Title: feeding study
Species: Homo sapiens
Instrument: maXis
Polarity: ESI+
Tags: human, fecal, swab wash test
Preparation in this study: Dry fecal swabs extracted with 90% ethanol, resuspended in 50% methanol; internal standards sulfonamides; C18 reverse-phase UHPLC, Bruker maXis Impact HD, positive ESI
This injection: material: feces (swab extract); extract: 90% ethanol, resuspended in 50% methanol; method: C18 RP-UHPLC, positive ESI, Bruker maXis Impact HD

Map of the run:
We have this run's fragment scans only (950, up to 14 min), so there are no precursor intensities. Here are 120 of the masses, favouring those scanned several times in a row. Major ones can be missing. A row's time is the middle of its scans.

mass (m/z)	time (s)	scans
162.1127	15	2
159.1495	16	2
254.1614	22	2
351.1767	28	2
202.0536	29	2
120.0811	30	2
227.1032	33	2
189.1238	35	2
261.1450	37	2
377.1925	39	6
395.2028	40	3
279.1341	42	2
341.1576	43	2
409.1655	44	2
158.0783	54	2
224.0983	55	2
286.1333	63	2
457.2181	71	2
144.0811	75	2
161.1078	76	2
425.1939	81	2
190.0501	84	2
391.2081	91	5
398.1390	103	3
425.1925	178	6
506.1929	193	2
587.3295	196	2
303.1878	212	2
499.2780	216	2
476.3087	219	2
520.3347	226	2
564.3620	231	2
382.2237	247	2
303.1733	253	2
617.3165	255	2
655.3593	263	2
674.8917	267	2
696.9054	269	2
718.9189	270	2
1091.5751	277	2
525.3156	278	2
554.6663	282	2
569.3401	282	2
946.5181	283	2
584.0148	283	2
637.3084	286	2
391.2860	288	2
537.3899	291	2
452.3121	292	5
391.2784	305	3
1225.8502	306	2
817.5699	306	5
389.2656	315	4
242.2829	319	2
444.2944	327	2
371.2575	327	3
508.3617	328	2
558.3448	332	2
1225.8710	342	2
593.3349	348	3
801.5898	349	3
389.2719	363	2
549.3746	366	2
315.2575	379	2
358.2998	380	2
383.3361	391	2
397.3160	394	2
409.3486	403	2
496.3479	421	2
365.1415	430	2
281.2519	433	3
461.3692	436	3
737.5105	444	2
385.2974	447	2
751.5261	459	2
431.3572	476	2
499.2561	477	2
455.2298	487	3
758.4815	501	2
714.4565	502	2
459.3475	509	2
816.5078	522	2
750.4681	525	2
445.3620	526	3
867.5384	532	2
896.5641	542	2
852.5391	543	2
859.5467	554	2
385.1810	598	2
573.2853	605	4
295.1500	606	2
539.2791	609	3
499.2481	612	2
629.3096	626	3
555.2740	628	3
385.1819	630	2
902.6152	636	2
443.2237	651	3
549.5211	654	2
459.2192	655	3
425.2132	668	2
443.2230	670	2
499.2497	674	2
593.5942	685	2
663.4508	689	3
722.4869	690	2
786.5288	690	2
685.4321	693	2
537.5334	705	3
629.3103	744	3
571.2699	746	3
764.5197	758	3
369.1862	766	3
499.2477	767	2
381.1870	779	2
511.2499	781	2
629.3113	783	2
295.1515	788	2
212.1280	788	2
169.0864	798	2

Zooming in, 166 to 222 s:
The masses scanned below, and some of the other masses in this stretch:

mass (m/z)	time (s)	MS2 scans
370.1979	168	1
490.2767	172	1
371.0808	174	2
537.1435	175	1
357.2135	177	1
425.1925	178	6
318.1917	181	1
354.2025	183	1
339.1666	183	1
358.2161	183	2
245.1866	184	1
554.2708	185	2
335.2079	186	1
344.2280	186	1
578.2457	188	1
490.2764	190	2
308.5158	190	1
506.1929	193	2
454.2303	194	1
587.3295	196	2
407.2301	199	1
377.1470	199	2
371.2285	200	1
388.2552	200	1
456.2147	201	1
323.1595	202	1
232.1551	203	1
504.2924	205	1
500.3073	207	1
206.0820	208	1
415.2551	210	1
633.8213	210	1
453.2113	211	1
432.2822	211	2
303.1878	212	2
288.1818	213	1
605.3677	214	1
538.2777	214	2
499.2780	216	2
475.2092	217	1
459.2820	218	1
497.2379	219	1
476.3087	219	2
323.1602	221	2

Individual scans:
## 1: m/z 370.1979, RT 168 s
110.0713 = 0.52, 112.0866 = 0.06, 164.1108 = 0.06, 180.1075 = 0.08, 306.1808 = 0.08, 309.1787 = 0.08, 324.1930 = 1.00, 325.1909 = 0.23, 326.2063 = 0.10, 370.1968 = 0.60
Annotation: C17H28N3O6+; most likely C17H27N3O6 as [M+H]+. No structure assigned. (p = 0.84). Likely class: Carboxylic acids and derivatives.
Peaks:
- 110.0713 = C5H8N3+
- 112.0866 = C5H10N3+
- 306.1808 = C16H24N3O3+ loss of CH2O2 + H2O
- 324.1930 = C16H26N3O4+ loss of CH2O2
- 326.2063 = C16H28N3O4+ loss of CO2
- 370.1968 = C17H28N3O6+ precursor
Candidates for C17H27N3O6 [M+H]+, with the chance of each:
- O=C(O)CCCCCCCCC(O)C(=O)NC(Cc1cnc[nH]1)C(=O)O (in silico), p=0.09
- O=C(O)CCCCCCCC(O)CC(=O)NC(Cc1cnc[nH]1)C(=O)O (in silico), p=0.05
- other, p=0.86

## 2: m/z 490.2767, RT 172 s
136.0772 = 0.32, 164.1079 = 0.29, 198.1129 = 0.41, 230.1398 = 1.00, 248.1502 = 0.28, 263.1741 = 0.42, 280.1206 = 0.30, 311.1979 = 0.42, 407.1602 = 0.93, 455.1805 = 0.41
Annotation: Small ions: 136.0772 C8H10NO+. Often a marker: 136.0772 (tyrosine immonium); isomers are possible. No confident formula. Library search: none.

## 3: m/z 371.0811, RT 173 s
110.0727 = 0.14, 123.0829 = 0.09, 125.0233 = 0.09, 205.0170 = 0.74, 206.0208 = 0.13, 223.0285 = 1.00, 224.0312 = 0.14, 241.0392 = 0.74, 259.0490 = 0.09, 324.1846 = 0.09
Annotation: Reads as metal adduct ion. (p = 0.67)

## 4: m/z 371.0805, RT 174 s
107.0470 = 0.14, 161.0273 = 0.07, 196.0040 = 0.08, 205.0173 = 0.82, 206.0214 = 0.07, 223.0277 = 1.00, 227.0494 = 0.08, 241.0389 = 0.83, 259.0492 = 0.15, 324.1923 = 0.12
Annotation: Reads as metal adduct ion. (p = 0.67)

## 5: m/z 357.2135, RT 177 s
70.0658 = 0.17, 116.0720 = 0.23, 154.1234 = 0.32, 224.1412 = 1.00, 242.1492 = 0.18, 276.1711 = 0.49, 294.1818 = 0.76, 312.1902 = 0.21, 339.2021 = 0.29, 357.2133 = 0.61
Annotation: Ion formula probably C16H29N4O5+. (p = 0.54).
Peaks:
- 70.0658 = C4H8N+
- 116.0720 = C5H10NO2+
- 154.1234 = C9H16NO+
- 224.1412 = C11H18N3O2+
- 242.1492 = C11H20N3O3+
- 276.1711 = C15H22N3O2+
- 294.1818 = C15H24N3O3+ loss of CH5NO2
- 312.1902 = C15H26N3O4+ loss of CH3NO
- 339.2021 = C16H27N4O4+ loss of H2O
- 357.2133 = C16H29N4O5+ precursor

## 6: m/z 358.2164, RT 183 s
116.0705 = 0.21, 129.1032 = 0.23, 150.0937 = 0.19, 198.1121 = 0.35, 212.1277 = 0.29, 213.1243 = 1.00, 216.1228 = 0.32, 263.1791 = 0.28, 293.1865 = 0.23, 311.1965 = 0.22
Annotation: Small ions: 116.0705 C5H10NO2+. No confident formula. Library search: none.

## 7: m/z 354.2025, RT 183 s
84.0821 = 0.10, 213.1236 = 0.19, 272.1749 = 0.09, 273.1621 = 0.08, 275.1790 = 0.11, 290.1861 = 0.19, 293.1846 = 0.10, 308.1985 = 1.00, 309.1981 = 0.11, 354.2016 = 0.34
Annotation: Precursor loses CH2O2 to 308.1985, CH2O2 + H2O to 290.1861. Formula candidates: C17H28N3O5+, score 0.80. If right, neutral C17H27N3O5, [M+H]+. Under C17H28N3O5+: fragments: 308.1985 C16H26N3O3+, 293.1846 C16H25N2O3+, 290.1861 C16H24N3O2+, 273.1621 C16H21N2O2+, 272.1749 C16H22N3O+, 213.1236 C10H17N2O3+, 84.0821 C5H10N+. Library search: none.

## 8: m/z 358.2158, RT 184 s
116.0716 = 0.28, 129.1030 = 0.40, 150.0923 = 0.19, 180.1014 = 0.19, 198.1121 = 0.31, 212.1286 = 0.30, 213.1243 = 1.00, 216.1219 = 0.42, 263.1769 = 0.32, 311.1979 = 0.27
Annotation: Small ions: 116.0716 C5H10NO2+. No confident formula. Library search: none.

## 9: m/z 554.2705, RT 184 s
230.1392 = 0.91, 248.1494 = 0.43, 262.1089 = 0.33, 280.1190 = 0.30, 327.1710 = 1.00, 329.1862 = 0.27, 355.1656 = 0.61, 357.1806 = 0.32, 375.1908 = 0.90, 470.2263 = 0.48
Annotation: No confident formula. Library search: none.

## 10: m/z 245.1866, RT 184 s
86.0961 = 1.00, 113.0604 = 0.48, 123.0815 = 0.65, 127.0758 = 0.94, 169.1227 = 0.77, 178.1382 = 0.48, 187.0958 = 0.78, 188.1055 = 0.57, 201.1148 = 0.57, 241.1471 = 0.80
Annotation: The ion is C12H25N2O3+. This scan alone may not settle the call.

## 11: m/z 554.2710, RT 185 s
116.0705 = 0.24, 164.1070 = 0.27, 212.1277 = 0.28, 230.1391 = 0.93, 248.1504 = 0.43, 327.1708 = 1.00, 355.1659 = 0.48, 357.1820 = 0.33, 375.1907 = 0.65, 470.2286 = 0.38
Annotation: Small ions: 116.0705 C5H10NO2+. No confident formula. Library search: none.

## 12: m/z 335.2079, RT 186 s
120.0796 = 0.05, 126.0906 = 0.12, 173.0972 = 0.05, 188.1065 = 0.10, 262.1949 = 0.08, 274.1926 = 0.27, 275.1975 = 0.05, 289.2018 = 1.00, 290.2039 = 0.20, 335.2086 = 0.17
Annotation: Precursor loses CH2O2 to 289.2018. Formula candidates: C17H27N4O3+, score 0.50. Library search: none.

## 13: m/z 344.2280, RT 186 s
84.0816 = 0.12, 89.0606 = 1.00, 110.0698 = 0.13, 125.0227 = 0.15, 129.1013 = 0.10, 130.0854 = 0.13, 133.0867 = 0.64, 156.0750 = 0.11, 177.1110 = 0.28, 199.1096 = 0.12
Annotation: Tentatively heptaethylene glycol, OCCOCCOCCOCCOCCOCCOCCO (C14H30O8, [M+NH4]+). (p = 0.58). Likely class: Organooxygen compounds.
Peaks:
- 89.0606 = C4H9O2+
- 125.0227 = C6H5O3+
- 133.0867 = C6H13O3+
Candidates for C14H30O8 [M+NH4]+, with the chance of each:
- heptaethylene glycol, OCCOCCOCCOCCOCCOCCOCCO, p=0.58
- other, p=0.42

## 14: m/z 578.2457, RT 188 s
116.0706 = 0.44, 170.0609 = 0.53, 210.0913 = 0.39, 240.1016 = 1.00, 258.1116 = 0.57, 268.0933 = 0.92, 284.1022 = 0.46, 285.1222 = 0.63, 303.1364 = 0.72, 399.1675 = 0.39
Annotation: Small ions: 116.0706 C5H10NO2+. No confident formula. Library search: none.

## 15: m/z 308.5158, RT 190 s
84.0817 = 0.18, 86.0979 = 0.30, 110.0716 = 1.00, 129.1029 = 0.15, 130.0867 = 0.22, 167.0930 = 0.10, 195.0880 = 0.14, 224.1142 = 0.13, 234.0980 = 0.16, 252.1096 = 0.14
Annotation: Small ions: 86.0979 C5H12N+, 84.0817 C5H10N+. Often a marker: 86.0979 (leucine or isoleucine immonium), 84.0817 (lysine or pipecolate immonium); isomers are possible. No confident formula. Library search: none.

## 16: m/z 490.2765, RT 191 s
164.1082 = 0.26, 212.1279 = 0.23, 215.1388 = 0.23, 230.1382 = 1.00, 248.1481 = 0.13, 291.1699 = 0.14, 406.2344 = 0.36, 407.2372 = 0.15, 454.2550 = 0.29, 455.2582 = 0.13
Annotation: C22H40N3O9+; most likely C22H39N3O9 as [M+H]+. No structure assigned. (p = 0.90). Likely class: Carboxylic acids and derivatives.
Peaks:
- 164.1082 = C10H14NO+
- 212.1279 = C11H18NO3+
- 215.1388 = C10H19N2O3+
- 230.1382 = C11H20NO4+
- 248.1481 = C11H22NO5+
- 406.2344 = C21H32N3O5+
- 454.2550 = C22H36N3O7+ loss of 2 H2O

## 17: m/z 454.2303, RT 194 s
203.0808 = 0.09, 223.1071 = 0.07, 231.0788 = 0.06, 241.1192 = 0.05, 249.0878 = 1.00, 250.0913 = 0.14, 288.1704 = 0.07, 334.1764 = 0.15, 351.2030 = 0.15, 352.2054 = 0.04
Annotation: No confident formula. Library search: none.

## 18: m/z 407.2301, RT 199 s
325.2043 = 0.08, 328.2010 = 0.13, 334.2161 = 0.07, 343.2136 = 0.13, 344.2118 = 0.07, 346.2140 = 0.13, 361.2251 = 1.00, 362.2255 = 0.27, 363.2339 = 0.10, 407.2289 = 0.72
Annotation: Precursor loses CH2O2 to 361.2251, CH2O2 + H2O to 343.2136. No confident formula. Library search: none.

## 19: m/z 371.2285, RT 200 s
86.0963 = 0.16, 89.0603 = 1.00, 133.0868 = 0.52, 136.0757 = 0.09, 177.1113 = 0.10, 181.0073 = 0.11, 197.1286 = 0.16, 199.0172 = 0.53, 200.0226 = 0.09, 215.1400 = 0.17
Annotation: Small ions: 89.0603 C4H9O2+, 86.0963 C5H12N+. Often a marker: 89.0603 (polyethylene glycol unit), 86.0963 (leucine or isoleucine immonium); isomers are possible. No confident formula. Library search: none.

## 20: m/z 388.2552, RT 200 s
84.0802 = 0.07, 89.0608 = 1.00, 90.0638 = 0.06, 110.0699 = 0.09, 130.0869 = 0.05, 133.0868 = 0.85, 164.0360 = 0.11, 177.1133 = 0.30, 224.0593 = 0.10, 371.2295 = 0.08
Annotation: Likely Octaethylene glycol, OCCOCCOCCOCCOCCOCCOCCOCCO (C16H34O9, [M+NH4]+). This scan alone may not settle the call. (p = 0.71).
Peaks:
- 89.0608 = C4H9O2+
- 133.0868 = C6H13O3+
- 177.1133 = C8H17O4+
- 371.2295 = C16H35O9+ loss of NH3
Candidates for C16H34O9 [M+NH4]+, with the chance of each:
- Octaethylene glycol, OCCOCCOCCOCCOCCOCCOCCOCCO, p=0.71
- other, p=0.29

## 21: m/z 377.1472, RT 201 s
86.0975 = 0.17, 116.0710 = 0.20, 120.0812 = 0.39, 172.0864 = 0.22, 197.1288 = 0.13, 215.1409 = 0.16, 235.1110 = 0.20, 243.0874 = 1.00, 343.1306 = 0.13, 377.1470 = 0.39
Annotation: Likely Riboflavin, Cc1cc2nc3c(=O)[nH]c(=O)nc-3n(CC(O)C(O)C(O)CO)c2cc1C (C17H20N4O6, [M+H]+). (p = 0.74). Likely class: Pteridines and derivatives.
Peaks:
- 86.0975 = C5H12N+
- 116.0710 = C5H10NO2+
- 120.0812 = C8H10N+
- 172.0864 = C10H10N3+
- 197.1288 = C10H17N2O2+
- 377.1470 = C17H21N4O6+ precursor
Candidates for C17H20N4O6 [M+H]+, with the chance of each:
- Riboflavin, Cc1cc2nc3c(=O)[nH]c(=O)nc-3n(CC(O)C(O)C(O)CO)c2cc1C, p=0.74
- Cc1cc2nc3[nH]c(=O)n(CC(O)C(O)C(O)CO)c(=O)c3nc2cc1C, p=0.07
- Cc1cc2nc(-c3nnco3)c(=O)n(CC(O)C(O)C(O)CO)c2cc1C, p=0.06
- Cc1cccc2c1nc1c(=O)n(C)c(=O)nc-1n2CC(O)C(O)C(O)CO, p=0.05
- other, p=0.08

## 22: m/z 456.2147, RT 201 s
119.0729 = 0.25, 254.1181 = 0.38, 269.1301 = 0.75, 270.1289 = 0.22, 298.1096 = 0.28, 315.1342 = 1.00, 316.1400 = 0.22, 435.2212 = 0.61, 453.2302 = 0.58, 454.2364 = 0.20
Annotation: Tentatively Renieramide, CC(C)CC1NC(=O)C(N)Cc2ccc(O)c(c2)Oc2ccc(cc2)CC(C(=O)O)NC1=O or a related isomer (C24H29N3O6, [M+H]+). (p = 0.50). Likely class: Carboxylic acids and derivatives.
Peaks:
- 254.1181 = C16H16NO2+
- 269.1301 = C16H17N2O2+
- 298.1096 = C17H16NO4+
- 315.1342 = C17H19N2O4+
Candidates for C24H29N3O6 [M+H]+, with the chance of each:
- Renieramide, CC(C)CC1NC(=O)C(N)Cc2ccc(O)c(c2)Oc2ccc(cc2)CC(C(=O)O)NC1=O, p=0.34
- CCC(C)C1NC(=O)C(N)Cc2ccc(O)c(c2)Oc2ccc(cc2)CC(C(=O)O)NC1=O (in silico), p=0.07
- other, p=0.59

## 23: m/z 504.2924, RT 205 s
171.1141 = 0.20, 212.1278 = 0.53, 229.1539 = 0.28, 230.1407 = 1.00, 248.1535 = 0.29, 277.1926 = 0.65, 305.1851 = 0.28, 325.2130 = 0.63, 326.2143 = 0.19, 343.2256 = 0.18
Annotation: C23H42N3O9+; most likely C23H41N3O9 as [M+H]+. No structure assigned. (p = 0.77).
Peaks:
- 171.1141 = C8H15N2O2+
- 212.1278 = C11H18NO3+
- 229.1539 = C11H21N2O3+
- 230.1407 = C11H20NO4+
- 277.1926 = C16H25N2O2+
- 325.2130 = C17H29N2O4+
Candidates for C23H41N3O9 [M+H]+, with the chance of each:
- CC(C)CC(NCC(=O)C(O)C(O)C(O)CO)C(=O)NC(CC(C)C)C(=O)N1CCCC1C(=O)O (in silico), p=0.12
- other, p=0.88

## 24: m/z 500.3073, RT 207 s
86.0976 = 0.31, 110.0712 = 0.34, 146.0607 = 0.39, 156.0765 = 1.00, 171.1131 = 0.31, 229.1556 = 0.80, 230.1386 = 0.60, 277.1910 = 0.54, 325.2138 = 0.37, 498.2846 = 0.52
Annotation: Small ions: 86.0976 C5H12N+. Often a marker: 86.0976 (leucine or isoleucine immonium); isomers are possible. No confident formula. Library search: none.

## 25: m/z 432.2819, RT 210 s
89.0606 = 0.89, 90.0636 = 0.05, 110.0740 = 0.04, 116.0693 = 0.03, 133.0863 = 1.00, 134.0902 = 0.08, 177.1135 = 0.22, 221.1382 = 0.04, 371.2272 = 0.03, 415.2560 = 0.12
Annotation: Likely Nonaethylene glycol, OCCOCCOCCOCCOCCOCCOCCOCCOCCO (C18H38O10, [M+NH4]+). (p = 0.85). Likely class: Organooxygen compounds.
Peaks:
- 89.0606 = C4H9O2+
- 133.0863 = C6H13O3+
- 177.1135 = C8H17O4+
- 415.2560 = C18H39O10+ loss of NH3
Candidates for C18H38O10 [M+NH4]+, with the chance of each:
- Nonaethylene glycol, OCCOCCOCCOCCOCCOCCOCCOCCOCCO, p=0.85
- other, p=0.15

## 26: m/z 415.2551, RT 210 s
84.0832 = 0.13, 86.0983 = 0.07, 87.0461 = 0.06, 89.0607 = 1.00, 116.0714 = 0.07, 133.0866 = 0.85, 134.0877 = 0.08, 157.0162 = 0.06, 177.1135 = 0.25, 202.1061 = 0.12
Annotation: Comes out with scan 25, and together they fit one molecule, C18H38O10, as [M+NH4]+ there and [M+H]+ here. Likely Nonaethylene glycol, OCCOCCOCCOCCOCCOCCOCCOCCOCCO (C18H38O10, [M+H]+). (p = 0.70).
Peaks:
- 89.0607 = C4H9O2+
- 133.0866 = C6H13O3+
- 177.1135 = C8H17O4+
Candidates for C18H38O10 [M+H]+, with the chance of each:
- Nonaethylene glycol, OCCOCCOCCOCCOCCOCCOCCOCCOCCO, p=0.70
- other, p=0.30

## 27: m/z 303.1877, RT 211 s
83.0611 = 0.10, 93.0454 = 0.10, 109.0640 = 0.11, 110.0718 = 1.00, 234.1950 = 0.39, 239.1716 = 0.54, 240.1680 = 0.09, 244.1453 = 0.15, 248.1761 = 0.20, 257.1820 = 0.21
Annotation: Precursor loses CH2O2 to 257.1820, CH2O2 + H2O to 239.1716. Small ions: 83.0611 C4H7N2+. No confident formula. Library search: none.

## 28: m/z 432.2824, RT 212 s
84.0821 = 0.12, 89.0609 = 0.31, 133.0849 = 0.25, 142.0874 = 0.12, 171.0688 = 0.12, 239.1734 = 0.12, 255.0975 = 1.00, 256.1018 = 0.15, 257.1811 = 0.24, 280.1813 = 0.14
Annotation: The ion is C18H42NO10+. This scan alone may not settle the call. Much of the strong signal is not assigned to this ion.

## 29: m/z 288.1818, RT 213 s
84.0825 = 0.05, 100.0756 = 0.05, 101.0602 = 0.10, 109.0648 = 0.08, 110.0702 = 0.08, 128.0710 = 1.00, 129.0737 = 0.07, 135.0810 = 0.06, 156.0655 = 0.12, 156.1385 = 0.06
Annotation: Ion formula probably C14H26NO5+. The call may need more than this one scan. (p = 0.55).
Peaks:
- 84.0825 = C5H10N+
- 100.0756 = C5H10NO+
- 101.0602 = C5H9O2+
- 109.0648 = C7H9O+
- 128.0710 = C6H10NO2+
- 135.0810 = C9H11O+
- 156.0655 = C7H10NO3+
- 156.1385 = C9H18NO+

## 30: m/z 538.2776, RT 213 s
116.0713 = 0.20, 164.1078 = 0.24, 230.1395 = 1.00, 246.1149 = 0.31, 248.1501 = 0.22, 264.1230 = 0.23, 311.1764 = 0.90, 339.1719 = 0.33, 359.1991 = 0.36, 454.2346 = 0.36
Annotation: C26H40N3O9+; most likely C26H39N3O9 as [M+H]+. No structure assigned. (p = 0.73).
Peaks:
- 116.0713 = C5H10NO2+
- 164.1078 = C10H14NO+
- 230.1395 = C11H20NO4+
- 246.1149 = C14H16NO3+
- 248.1501 = C11H22NO5+
- 264.1230 = C14H18NO4+
- 311.1764 = C19H23N2O2+
- 454.2346 = C25H32N3O5+
Candidates for C26H39N3O9 [M+H]+, with the chance of each:
- CC(C)CC(NCC(=O)C(O)C(O)C(O)CO)C(=O)NC(Cc1ccccc1)C(=O)N1CCCC1C(=O)O (in silico), p=0.10
- other, p=0.90

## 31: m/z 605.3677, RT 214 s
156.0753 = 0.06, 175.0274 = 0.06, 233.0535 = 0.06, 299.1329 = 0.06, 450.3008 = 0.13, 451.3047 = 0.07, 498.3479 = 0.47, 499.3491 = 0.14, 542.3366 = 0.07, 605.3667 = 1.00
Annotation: No confident formula. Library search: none.

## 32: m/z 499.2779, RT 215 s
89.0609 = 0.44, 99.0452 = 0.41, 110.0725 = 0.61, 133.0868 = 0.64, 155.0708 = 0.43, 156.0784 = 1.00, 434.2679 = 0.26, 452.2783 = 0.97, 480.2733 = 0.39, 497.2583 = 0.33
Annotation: C22H43O12+; most likely C22H42O12 as [M+H]+. No structure assigned. This scan alone may not settle the call. (p = 0.82).
Peaks:
- 89.0609 = C4H9O2+
- 99.0452 = C5H7O2+
- 133.0868 = C6H13O3+
- 155.0708 = C8H11O3+
Candidates for C22H42O12 [M+H]+, with the chance of each:
- OCCOCCOCCOCCOC1COC2C(OCCOCCOCCOCCO)COC12, p=0.19
- O=C(CCCCC(=O)OCCOCCOCCOCCO)OCCOCCOCCOCCO, p=0.18
- other, p=0.63

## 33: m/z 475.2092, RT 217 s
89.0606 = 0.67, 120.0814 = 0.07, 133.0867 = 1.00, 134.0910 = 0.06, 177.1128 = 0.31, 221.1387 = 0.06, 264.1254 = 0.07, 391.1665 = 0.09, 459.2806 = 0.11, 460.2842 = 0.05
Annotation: Small ions: 120.0814 C8H10N+, 89.0606 C4H9O2+. Often a marker: 89.0606 (polyethylene glycol unit); isomers are possible. Formula candidates: C24H31N2O8+, score 0.08. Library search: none.

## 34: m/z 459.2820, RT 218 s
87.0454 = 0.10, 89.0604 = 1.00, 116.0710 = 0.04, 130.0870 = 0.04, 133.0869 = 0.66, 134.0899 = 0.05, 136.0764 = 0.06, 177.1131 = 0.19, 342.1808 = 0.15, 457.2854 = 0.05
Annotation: Likely decaethylene glycol, OCCOCCOCCOCCOCCOCCOCCOCCOCCOCCO (C20H42O11, [M+H]+). (p = 0.81). Likely class: Organooxygen compounds.
Peaks:
- 87.0454 = C4H7O2+
- 89.0604 = C4H9O2+
- 133.0869 = C6H13O3+
- 177.1131 = C8H17O4+
Candidates for C20H42O11 [M+H]+, with the chance of each:
- decaethylene glycol, OCCOCCOCCOCCOCCOCCOCCOCCOCCOCCO, p=0.81
- other, p=0.19

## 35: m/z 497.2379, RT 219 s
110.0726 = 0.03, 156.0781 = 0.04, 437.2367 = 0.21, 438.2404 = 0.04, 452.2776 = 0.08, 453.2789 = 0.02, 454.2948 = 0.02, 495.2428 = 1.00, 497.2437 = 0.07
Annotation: Appears at about the same time as scan 34, and together they fit one molecule, C20H42O11, as [M+H]+ there and [M+K]+ here. The ion is then C20H42KO11+.

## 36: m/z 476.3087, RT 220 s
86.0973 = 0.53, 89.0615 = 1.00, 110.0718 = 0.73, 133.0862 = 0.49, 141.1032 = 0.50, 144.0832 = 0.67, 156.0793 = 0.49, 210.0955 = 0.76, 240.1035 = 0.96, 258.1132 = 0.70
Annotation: Elutes with scan 34, and the two masses fit one molecule, C20H42O11, as [M+H]+ there and [M+NH4]+ here. That would make the ion C20H46NO11+.

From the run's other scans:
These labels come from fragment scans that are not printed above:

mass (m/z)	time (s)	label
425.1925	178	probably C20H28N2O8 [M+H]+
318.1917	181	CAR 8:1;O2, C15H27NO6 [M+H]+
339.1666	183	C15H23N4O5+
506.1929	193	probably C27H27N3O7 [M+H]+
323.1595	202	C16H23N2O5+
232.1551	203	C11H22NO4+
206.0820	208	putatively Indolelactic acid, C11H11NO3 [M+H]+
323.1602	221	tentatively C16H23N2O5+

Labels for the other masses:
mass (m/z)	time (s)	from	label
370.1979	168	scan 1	probably C17H27N3O6 [M+H]+
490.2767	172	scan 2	not assigned
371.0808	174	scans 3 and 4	probably a metal adduct ion
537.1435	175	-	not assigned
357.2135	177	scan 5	tentatively C16H29N4O5+
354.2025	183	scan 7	not assigned
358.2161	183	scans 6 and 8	not assigned
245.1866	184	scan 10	probably C12H25N2O3+
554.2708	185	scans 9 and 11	not assigned
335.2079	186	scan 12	not assigned
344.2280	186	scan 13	tentatively heptaethylene glycol, C14H30O8 [M+NH4]+, usually a lab contaminant
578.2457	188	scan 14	not assigned
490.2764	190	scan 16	probably C22H39N3O9 [M+H]+
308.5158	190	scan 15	not assigned
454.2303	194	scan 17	not assigned
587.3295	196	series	probably an ethoxylated polymer, in a series with steps of C2H4O
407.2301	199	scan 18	not assigned
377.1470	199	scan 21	likely Riboflavin, C17H20N4O6 [M+H]+
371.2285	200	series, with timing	probably [M+H]+ of the molecule that gives 388.2552 (likely Octaethylene glycol), usually a lab contaminant
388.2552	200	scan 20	likely Octaethylene glycol, C16H34O9 [M+NH4]+, usually a lab contaminant
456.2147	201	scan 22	tentatively Renieramide or an isomer, C24H29N3O6 [M+H]+
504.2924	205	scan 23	probably C23H41N3O9 [M+H]+
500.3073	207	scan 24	not assigned
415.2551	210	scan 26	likely Nonaethylene glycol, C18H38O10 [M+H]+, usually a lab contaminant
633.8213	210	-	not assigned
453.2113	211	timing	probably [M+K]+ of the molecule that gives 415.2551 (likely Nonaethylene glycol), usually a lab contaminant
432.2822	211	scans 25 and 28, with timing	probably [M+NH4]+ of the molecule that gives 415.2551 (likely Nonaethylene glycol), usually a lab contaminant
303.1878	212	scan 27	not assigned
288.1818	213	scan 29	tentatively C14H26NO5+
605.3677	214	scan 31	not assigned
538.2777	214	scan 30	probably C26H39N3O9 [M+H]+
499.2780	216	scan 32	probably C22H42O12 [M+H]+, in a PEG-type series, so probably a contaminant
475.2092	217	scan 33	not assigned
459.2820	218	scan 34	likely decaethylene glycol, C20H42O11 [M+H]+, usually a lab contaminant
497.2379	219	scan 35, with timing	probably [M+K]+ of the molecule that gives 459.2820 (likely decaethylene glycol), usually a lab contaminant
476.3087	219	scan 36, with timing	probably [M+NH4]+ of the molecule that gives 459.2820 (likely decaethylene glycol), usually a lab contaminant

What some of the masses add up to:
- At 200 s, 2 masses probably come from one molecule, likely Octaethylene glycol (C16H34O9), usually a lab contaminant: 388.2552 [M+NH4]+ and 371.2285 [M+H]+.
- At 210 s, 3 masses probably come from one molecule, likely Nonaethylene glycol (C18H38O10), usually a lab contaminant: 415.2551 [M+H]+, 432.2822 [M+NH4]+ and 453.2113 [M+K]+.
- At 218 s, 3 masses probably come from one molecule, likely decaethylene glycol (C20H42O11), usually a lab contaminant: 459.2820 [M+H]+, 476.3087 [M+NH4]+ and 497.2379 [M+K]+.